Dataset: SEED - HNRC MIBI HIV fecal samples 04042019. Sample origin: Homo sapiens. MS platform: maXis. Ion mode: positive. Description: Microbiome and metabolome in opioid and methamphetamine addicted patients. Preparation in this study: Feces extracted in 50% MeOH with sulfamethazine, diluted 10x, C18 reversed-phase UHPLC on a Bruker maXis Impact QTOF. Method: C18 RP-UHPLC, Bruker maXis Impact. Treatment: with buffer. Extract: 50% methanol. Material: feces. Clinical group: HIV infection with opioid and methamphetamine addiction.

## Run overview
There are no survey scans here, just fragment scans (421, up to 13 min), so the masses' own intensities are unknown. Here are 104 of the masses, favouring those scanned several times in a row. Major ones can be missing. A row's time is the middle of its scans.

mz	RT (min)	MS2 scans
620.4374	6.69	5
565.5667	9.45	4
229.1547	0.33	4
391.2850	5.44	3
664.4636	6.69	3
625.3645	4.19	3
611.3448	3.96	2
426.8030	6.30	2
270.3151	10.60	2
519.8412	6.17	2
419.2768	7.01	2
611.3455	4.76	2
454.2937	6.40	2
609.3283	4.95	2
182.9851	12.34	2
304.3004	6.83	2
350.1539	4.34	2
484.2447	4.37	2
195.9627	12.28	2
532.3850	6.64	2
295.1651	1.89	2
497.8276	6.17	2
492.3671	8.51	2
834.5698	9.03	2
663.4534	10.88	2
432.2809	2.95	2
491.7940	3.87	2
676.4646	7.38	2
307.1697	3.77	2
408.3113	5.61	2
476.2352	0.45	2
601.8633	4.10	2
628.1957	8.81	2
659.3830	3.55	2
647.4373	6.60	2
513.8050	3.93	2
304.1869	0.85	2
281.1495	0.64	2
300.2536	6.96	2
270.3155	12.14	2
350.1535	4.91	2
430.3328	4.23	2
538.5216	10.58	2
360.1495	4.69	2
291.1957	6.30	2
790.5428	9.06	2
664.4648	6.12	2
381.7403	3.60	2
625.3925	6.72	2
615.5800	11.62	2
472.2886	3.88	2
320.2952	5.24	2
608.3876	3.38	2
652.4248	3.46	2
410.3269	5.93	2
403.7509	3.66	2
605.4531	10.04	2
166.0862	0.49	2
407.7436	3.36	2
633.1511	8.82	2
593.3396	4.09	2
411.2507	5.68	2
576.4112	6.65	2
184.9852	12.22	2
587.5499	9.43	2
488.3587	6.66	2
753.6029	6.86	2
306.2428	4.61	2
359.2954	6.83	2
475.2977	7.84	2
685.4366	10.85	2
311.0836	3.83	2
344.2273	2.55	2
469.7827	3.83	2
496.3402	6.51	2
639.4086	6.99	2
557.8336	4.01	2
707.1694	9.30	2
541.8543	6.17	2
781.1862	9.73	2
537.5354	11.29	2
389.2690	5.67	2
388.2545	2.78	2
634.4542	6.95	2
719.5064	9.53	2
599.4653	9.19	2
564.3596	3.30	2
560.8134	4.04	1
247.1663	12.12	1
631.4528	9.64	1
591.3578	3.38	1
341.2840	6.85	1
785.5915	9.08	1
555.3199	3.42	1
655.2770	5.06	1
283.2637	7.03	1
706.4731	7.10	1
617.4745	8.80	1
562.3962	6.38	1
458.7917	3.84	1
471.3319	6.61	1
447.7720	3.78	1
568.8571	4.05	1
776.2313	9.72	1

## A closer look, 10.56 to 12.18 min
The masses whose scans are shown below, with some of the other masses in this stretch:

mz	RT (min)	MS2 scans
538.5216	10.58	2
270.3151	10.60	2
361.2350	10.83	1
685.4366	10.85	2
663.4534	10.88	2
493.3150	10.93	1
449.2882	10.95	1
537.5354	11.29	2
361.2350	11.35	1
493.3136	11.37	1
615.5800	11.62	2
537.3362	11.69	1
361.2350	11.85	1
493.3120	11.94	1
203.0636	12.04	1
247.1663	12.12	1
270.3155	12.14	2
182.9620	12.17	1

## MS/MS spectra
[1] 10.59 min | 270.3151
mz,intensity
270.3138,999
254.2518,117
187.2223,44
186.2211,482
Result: The ion is C18H40N+.
Peak assignments:
- 186.2211 C12H28N+ (C6H12 lost)
- 270.3138 precursor

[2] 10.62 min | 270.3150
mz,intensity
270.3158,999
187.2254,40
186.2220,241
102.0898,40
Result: The ion is C18H40N+. This scan alone may not settle the call.
Peak assignments:
- 186.2220 C12H28N+ (C6H12 lost)
- 270.3158 precursor

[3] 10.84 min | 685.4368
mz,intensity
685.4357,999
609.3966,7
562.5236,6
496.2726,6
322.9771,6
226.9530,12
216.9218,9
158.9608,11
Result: The ion is C42H63NaO4P+. Another ion of the same compound would help confirm this.

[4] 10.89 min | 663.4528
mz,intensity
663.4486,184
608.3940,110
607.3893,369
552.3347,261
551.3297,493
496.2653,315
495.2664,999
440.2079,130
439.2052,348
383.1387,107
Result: Putatively Tris(2,4-di-tert-butylphenyl)phosphate (C42H63O4P, [M+H]+): CC(C)(C)c1ccc(OP(=O)(Oc2ccc(C(C)(C)C)cc2C(C)(C)C)Oc2ccc(C(C)(C)C)cc2C(C)(C)C)c(C(C)(C)C)c1.
Peak assignments:
- 495.2664 C30H40O4P+
- 551.3297 C34H48O4P+
- 552.3347 C34H49O4P+•
- 607.3893 C38H56O4P+ (C4H8 lost)
- 663.4486 precursor

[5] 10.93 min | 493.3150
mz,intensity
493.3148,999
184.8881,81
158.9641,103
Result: Tentative composition C26H46NaO7+. Another ion of the same compound would help confirm this.

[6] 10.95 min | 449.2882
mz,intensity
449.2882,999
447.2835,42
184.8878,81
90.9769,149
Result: The ion is C24H42NaO6+. Another ion of the same compound would help confirm this.

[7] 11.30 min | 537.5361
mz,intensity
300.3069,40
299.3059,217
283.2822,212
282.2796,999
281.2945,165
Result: [M+H]+ of C34H68N2O2; a weak lead is N-[2-(hexadecanoylamino)ethyl]hexadecanamide, CCCCCCCCCCCCCCCC(=O)NCCNC(=O)CCCCCCCCCCCCCCC or something close to it. Likely class: Fatty Acyls.
Peak assignments:
- 281.2945 C18H37N2+
- 282.2796 C18H36NO+
- 299.3059 C18H39N2O+

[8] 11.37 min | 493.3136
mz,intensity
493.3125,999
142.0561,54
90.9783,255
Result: [M+Na]+ of C26H46O7; best candidate, uncertain: CC(C)(C)CC(C)(C)c1ccc(OCCOCCOCCOCCOCCOCCO)cc1. Another ion of the same compound would help confirm this.
Peak assignments:
- 90.9783 C3NaO2+
- 493.3125 precursor

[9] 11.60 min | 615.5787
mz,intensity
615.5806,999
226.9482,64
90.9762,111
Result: Tentative composition C38H76N2NaO2+. Another ion of the same compound would help confirm this.

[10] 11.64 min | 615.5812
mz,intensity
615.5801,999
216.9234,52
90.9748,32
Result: Likely inorganic or metal-containing ion. This scan alone may not settle the call.

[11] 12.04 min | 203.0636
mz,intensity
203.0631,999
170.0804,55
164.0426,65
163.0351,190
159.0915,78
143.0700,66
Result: The ion is C11H11N2S+. This scan alone may not settle the call.

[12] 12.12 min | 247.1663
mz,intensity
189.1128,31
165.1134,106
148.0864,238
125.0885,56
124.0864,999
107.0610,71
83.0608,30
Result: Tentative composition C12H19N6+.
Peak assignments:
- 107.0610 C6H7N2+
- 124.0864 C6H10N3+
- 148.0864 C8H10N3+ (C4H9N3 lost)
- 165.1134 C8H13N4+ (C4H6N2 lost)

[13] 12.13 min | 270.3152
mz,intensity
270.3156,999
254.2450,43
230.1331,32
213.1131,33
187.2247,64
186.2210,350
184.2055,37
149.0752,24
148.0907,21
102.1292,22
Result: The ion is C18H40N+. This scan alone may not settle the call.
Peak assignments:
- 184.2055 C12H26N+ (C6H14 lost)
- 186.2210 C12H28N+ (C6H12 lost)
- 270.3156 precursor

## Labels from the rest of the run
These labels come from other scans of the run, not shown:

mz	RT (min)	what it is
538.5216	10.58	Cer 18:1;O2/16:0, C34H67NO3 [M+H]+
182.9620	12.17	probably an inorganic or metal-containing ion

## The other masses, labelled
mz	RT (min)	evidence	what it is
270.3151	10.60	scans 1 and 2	C18H40N+
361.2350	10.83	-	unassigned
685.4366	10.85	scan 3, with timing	probably [M+Na]+ of the molecule that gives 663.4534 (putatively Tris(2,4-di-tert-butylphenyl)phosphate), usually a lab contaminant
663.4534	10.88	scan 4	putatively Tris(2,4-di-tert-butylphenyl)phosphate, C42H63O4P [M+H]+, usually a lab contaminant
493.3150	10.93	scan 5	tentatively C26H46NaO7+
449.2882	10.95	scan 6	probably C24H42NaO6+
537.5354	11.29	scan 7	tentatively N-[2-(hexadecanoylamino)ethyl]hexadecanamide or an isomer, C34H68N2O2 [M+H]+, usually a lab contaminant
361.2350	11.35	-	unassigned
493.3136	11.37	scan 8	tentatively CC(C)(C)CC(C)(C)c1ccc(OCCOCCOCCOCCOCCOCCO)cc1, C26H46O7 [M+Na]+, usually a lab contaminant
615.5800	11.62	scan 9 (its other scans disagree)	tentatively C38H76N2NaO2+
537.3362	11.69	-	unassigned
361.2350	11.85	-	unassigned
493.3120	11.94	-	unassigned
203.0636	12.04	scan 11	probably C11H11N2S+
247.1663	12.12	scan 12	tentatively C12H19N6+
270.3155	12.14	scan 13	probably C18H40N+

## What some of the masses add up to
- At 10.88 min, 2 masses probably come from one molecule, putatively Tris(2,4-di-tert-butylphenyl)phosphate (C42H63O4P), usually a lab contaminant: 663.4534 [M+H]+ and 685.4366 [M+Na]+.